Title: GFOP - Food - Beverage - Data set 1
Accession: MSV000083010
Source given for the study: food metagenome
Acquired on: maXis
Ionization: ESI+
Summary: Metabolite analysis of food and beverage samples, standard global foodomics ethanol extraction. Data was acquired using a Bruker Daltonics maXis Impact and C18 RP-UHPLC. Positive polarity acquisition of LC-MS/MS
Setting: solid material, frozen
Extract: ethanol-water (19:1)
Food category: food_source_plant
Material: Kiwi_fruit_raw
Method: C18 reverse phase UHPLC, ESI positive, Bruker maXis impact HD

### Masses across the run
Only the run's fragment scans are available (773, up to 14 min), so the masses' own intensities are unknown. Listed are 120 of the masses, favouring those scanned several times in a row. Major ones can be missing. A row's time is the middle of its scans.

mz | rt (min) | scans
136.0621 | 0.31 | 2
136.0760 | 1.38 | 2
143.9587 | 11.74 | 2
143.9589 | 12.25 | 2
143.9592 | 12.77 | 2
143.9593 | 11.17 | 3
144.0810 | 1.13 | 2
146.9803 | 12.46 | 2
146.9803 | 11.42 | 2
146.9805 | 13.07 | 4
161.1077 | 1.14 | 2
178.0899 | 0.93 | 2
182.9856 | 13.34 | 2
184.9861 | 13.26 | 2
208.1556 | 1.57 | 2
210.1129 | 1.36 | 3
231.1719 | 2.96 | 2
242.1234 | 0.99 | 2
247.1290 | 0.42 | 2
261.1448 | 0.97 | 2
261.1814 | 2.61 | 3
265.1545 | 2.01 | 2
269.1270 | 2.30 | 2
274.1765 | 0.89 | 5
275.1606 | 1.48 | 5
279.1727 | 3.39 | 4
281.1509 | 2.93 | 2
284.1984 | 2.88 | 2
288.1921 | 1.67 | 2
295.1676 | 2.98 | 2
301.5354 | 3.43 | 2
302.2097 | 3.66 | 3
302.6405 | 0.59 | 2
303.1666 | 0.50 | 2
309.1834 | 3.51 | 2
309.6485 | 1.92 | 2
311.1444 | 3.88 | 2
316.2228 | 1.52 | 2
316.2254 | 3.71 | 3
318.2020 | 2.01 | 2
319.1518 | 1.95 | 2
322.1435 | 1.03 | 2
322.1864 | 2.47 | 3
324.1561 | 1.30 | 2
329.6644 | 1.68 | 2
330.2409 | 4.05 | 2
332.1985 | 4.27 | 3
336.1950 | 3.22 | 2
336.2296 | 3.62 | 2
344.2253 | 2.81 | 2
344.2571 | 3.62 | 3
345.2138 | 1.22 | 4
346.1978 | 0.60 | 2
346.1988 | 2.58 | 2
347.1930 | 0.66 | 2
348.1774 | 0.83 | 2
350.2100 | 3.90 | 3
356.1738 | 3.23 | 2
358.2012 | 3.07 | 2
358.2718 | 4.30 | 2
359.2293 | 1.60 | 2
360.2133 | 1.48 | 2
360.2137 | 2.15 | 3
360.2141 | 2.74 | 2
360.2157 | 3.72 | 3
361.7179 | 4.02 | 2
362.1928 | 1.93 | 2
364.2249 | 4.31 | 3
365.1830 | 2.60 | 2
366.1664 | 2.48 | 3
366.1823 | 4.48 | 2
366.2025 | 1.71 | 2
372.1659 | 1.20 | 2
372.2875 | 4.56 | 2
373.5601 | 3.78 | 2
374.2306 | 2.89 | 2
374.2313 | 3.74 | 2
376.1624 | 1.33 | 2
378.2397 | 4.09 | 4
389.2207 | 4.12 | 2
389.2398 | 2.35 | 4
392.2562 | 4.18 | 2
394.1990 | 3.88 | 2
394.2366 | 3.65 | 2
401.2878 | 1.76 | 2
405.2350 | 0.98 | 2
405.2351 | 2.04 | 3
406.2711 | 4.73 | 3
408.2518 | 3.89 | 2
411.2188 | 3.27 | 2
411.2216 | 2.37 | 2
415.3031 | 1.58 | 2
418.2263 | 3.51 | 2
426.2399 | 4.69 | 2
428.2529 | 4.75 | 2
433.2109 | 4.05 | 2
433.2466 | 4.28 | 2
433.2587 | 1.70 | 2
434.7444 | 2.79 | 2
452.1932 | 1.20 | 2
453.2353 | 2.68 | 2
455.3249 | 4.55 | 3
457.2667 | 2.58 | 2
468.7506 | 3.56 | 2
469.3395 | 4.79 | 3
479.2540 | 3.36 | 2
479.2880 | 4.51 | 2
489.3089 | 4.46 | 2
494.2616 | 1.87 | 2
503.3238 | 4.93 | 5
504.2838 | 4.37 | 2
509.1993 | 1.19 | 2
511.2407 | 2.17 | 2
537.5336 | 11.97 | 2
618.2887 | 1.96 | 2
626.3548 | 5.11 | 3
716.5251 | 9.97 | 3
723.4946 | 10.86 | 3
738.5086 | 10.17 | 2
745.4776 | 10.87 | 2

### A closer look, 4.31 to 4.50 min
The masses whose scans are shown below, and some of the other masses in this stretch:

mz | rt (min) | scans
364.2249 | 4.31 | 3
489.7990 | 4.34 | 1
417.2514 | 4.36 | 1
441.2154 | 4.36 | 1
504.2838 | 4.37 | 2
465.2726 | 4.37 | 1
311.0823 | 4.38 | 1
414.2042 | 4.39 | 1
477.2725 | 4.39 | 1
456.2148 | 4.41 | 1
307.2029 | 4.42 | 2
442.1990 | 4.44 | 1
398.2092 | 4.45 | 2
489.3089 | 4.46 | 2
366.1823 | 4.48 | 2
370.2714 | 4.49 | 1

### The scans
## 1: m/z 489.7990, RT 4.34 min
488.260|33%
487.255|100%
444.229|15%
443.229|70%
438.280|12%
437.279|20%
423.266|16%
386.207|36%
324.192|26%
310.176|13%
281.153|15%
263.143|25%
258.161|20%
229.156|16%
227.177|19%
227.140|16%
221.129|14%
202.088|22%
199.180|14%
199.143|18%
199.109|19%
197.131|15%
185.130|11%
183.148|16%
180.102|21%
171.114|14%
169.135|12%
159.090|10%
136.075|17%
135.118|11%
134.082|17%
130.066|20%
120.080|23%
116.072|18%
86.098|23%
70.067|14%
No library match. No formula scored well. Small ions: 135.118 C10H15+, 134.082 C5H12NO3+, 130.066 C9H8N+.

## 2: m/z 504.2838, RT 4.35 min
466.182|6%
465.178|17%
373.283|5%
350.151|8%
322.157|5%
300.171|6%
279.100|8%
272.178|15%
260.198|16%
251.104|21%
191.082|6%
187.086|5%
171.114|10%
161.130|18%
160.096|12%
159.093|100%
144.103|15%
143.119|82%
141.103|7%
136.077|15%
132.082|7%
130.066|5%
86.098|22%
Tentative composition C25H38N5O6+.
Annotated peaks:
130.066: C9H8N+
132.082: C9H10N+
141.103: C7H13N2O+
143.119: C7H15N2O+
144.103: C7H14NO2+
159.093: C10H11N2+
161.130: C7H17N2O2+
171.114: C8H15N2O2+
191.082: C10H11N2O2+
251.104: C12H15N2O4+
260.198: C12H26N3O3+
272.178: C16H22N3O+
279.100: C13H15N2O5+
300.171: C17H22N3O2+

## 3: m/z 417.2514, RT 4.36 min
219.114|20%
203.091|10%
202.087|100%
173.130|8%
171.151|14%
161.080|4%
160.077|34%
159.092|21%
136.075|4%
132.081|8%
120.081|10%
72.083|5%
Tentative composition C22H33N4O4+.
Annotated peaks:
132.081: C9H10N+
159.092: C10H11N2+
160.077: C10H10NO+
171.151: C9H19N2O+
173.130: C8H17N2O2+
202.087: C12H12NO2+
219.114: C12H15N2O2+

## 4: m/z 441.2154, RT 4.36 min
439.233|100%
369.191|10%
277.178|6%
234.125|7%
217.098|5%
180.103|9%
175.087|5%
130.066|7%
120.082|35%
Tentative composition C23H29N4O5+. Some main peaks are unassigned, so the spectrum may be mixed.

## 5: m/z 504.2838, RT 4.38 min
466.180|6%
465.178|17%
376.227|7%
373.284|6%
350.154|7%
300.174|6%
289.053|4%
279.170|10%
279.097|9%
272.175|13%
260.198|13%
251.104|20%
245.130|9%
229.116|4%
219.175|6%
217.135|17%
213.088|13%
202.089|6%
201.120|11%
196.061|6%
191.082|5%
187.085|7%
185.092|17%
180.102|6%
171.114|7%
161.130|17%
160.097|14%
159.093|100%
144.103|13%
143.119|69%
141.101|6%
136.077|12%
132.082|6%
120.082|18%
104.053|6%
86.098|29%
Tentative composition C25H38N5O6+.
Annotated peaks:
86.098: C5H12N+
132.082: C9H10N+
143.119: C7H15N2O+
144.103: C7H14NO2+
159.093: C10H11N2+
161.130: C7H17N2O2+
171.114: C8H15N2O2+
180.102: C10H14NO2+
185.092: C8H13N2O3+
191.082: C10H11N2O2+
196.061: C9H10NO4+
213.088: C9H13N2O4+
217.135: C13H17N2O+
219.175: C15H23O+
229.116: C5H17N4O6+
245.130: C14H17N2O2+
251.104: C12H15N2O4+
260.198: C12H26N3O3+
272.175: C16H22N3O+
279.097: C13H15N2O5+

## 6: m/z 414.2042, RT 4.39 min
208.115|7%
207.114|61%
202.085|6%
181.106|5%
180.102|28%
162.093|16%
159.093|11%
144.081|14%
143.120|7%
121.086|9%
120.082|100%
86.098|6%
Likely formula C22H27N3O5 ([M+H]+, ion C22H28N3O5+).
Chance of each structure for C22H27N3O5 [M+H]+:
8% COC(=O)C(Cc1ccccc1)NC(=O)C(Cc1ccc(O)cc1)NC(=O)C(C)N (in silico)
8% COC(=O)C(Cc1ccccc1)NC(=O)C(Cc1ccccc1)NC(=O)C(N)CO (in silico)
84% other
Annotated peaks:
86.098: C5H12N+
144.081: C10H10N+
159.093: C10H11N2+
162.093: C10H12NO+
180.102: C10H14NO2+
207.114: C11H15N2O2+

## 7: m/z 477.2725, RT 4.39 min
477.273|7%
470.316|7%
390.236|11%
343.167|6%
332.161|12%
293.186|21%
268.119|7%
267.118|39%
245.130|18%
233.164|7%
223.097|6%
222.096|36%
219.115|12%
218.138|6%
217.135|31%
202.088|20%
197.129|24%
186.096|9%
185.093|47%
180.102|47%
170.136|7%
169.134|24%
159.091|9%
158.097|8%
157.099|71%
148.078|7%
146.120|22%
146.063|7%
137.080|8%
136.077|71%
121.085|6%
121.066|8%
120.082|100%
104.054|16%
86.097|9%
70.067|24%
Tentative composition C24H37N4O6+.
Annotated peaks:
86.097: C5H12N+
121.066: C8H9O+
157.099: C7H13N2O2+
158.097: C11H12N+
159.091: C10H11N2+
169.134: C9H17N2O+
180.102: C10H14NO2+
185.093: C8H13N2O3+
197.129: C10H17N2O2+
202.088: C12H12NO2+
217.135: C13H17N2O+
233.164: C14H21N2O+
245.130: C14H17N2O2+
293.186: C16H25N2O3+
332.161: C17H22N3O4+
343.167: C19H23N2O4+
477.273: C24H37N4O6+ precursor

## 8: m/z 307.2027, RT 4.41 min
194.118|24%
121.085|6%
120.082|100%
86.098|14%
Likely formula C17H26N2O3 ([M+H]+, ion C17H27N2O3+). Class: Carboxylic acids and derivatives.
Chance of each structure for C17H26N2O3 [M+H]+:
7% CCOC(=O)C(Cc1ccccc1)NC(=O)C(N)CC(C)C
6% CCOC(=O)C(Cc1ccccc1)NC(=O)C(N)C(C)CC (in silico)
87% other
Annotated peaks:
194.118: C11H16NO2+

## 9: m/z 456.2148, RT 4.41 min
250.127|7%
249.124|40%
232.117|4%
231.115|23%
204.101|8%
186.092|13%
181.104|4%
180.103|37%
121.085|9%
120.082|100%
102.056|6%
Likely formula C24H29N3O6 ([M+H]+, ion C24H30N3O6+).
Chance of each structure for C24H29N3O6 [M+H]+:
21% COC(=O)C(Cc1ccccc1)NC(=O)C(Cc1ccccc1)NC(=O)C(N)CCC(=O)O (in silico)
79% other
Annotated peaks:
180.103: C10H14NO2+
186.092: C12H12NO+
204.101: C12H14NO2+
231.115: C13H15N2O2+
249.124: C13H17N2O3+

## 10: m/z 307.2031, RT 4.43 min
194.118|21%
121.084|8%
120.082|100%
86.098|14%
Likely formula C17H26N2O3 ([M+H]+, ion C17H27N2O3+). Class: Carboxylic acids and derivatives.
Chance of each structure for C17H26N2O3 [M+H]+:
7% CCOC(=O)C(Cc1ccccc1)NC(=O)C(N)CC(C)C
6% CCOC(=O)C(Cc1ccccc1)NC(=O)C(N)C(C)CC (in silico)
87% other
Annotated peaks:
194.118: C11H16NO2+

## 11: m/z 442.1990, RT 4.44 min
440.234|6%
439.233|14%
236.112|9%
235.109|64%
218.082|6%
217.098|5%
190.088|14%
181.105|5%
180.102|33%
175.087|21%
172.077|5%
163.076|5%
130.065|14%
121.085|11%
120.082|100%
Likely formula C23H27N3O6 ([M+H]+, ion C23H28N3O6+). Class: Polypeptides.
Annotated peaks:
130.065: C9H8N+
163.076: C10H11O2+
172.077: C11H10NO+
175.087: C10H11N2O+
180.102: C10H14NO2+
190.088: C11H12NO2+
217.098: C12H13N2O2+
218.082: C12H12NO3+
235.109: C12H15N2O3+

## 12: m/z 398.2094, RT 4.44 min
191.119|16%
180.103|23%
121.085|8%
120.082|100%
Likely formula C22H27N3O4 ([M+H]+, ion C22H28N3O4+). Class: Polypeptides.
Chance of each structure for C22H27N3O4 [M+H]+:
16% COC(=O)C(Cc1ccccc1)NC(=O)C(Cc1ccccc1)NC(=O)C(C)N (in silico)
5% COC(=O)C(Cc1ccccc1)NC(=O)C(C)NC(=O)C(N)Cc1ccccc1 (in silico)
79% other
Annotated peaks:
180.103: C10H14NO2+
191.119: C11H15N2O+

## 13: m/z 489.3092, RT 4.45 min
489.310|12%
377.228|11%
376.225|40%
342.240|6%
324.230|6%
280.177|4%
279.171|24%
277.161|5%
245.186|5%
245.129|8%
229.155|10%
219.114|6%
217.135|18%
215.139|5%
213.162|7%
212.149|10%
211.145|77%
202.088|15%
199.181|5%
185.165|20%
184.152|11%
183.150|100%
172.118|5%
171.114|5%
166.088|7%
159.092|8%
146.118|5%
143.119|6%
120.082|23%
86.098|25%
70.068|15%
Likely formula C26H40N4O5 ([M+H]+, ion C26H41N4O5+). Class: Polypeptides.
Annotated peaks:
143.119: C7H15N2O+
146.118: C7H16NO2+
159.092: C10H11N2+
171.114: C8H15N2O2+
183.150: C10H19N2O+
185.165: C10H21N2O+
199.181: C11H23N2O+
202.088: C12H12NO2+
211.145: C11H19N2O2+
213.162: C11H21N2O2+
215.139: C10H19N2O3+
217.135: C13H17N2O+
219.114: C12H15N2O2+
229.155: C11H21N2O3+
245.129: C14H17N2O2+
245.186: C12H25N2O3+
279.171: C15H23N2O3+
324.230: C17H30N3O3+
342.240: C17H32N3O4+
376.225: C20H30N3O4+
489.310: C26H41N4O5+ precursor

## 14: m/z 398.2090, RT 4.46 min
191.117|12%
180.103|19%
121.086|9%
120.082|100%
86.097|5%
Likely formula C22H27N3O4 ([M+H]+, ion C22H28N3O4+). Class: Polypeptides.
Chance of each structure for C22H27N3O4 [M+H]+:
16% COC(=O)C(Cc1ccccc1)NC(=O)C(Cc1ccccc1)NC(=O)C(C)N (in silico)
5% COC(=O)C(Cc1ccccc1)NC(=O)C(C)NC(=O)C(N)Cc1ccccc1 (in silico)
79% other
Annotated peaks:
86.097: C5H12N+
180.103: C10H14NO2+

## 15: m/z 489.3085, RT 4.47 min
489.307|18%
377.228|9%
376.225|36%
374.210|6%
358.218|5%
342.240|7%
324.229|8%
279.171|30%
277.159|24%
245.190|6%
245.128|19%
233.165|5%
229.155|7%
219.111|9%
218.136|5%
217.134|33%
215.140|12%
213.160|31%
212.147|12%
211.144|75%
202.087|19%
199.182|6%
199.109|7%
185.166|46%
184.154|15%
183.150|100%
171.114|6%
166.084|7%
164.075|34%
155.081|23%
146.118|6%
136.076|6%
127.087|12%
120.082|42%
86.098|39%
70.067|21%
Likely formula C26H40N4O5 ([M+H]+, ion C26H41N4O5+). Class: Polypeptides.
Annotated peaks:
127.087: C6H11N2O+
146.118: C7H16NO2+
155.081: C7H11N2O2+
171.114: C8H15N2O2+
183.150: C10H19N2O+
185.166: C10H21N2O+
199.109: C9H15N2O3+
199.182: C11H23N2O+
202.087: C12H12NO2+
211.144: C11H19N2O2+
213.160: C11H21N2O2+
215.140: C10H19N2O3+
217.134: C13H17N2O+
229.155: C11H21N2O3+
233.165: C14H21N2O+
245.128: C14H17N2O2+
245.190: C17H25O+
279.171: C15H23N2O3+
324.229: C17H30N3O3+
342.240: C17H32N3O4+
358.218: C25H28NO+
374.210: C20H28N3O4+
376.225: C20H30N3O4+
489.307: C26H41N4O5+ precursor

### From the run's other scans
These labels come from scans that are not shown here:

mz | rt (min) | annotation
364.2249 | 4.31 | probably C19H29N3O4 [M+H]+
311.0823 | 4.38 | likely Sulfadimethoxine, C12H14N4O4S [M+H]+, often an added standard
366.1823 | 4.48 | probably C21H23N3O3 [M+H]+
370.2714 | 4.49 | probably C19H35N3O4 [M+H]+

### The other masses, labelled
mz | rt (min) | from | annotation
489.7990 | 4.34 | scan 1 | unlabelled
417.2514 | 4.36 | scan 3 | tentatively C22H33N4O4+
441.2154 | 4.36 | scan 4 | tentatively C23H29N4O5+ (the spectrum may be mixed)
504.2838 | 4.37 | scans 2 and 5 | tentatively C25H38N5O6+
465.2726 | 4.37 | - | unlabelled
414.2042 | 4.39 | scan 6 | probably C22H27N3O5 [M+H]+
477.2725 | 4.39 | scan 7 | tentatively C24H37N4O6+
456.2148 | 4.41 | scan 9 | probably C24H29N3O6 [M+H]+
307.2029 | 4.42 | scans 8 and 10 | probably C17H26N2O3 [M+H]+
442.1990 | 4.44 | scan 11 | probably C23H27N3O6 [M+H]+
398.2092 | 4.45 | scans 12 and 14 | probably C22H27N3O4 [M+H]+
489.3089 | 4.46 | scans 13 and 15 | probably C26H40N4O5 [M+H]+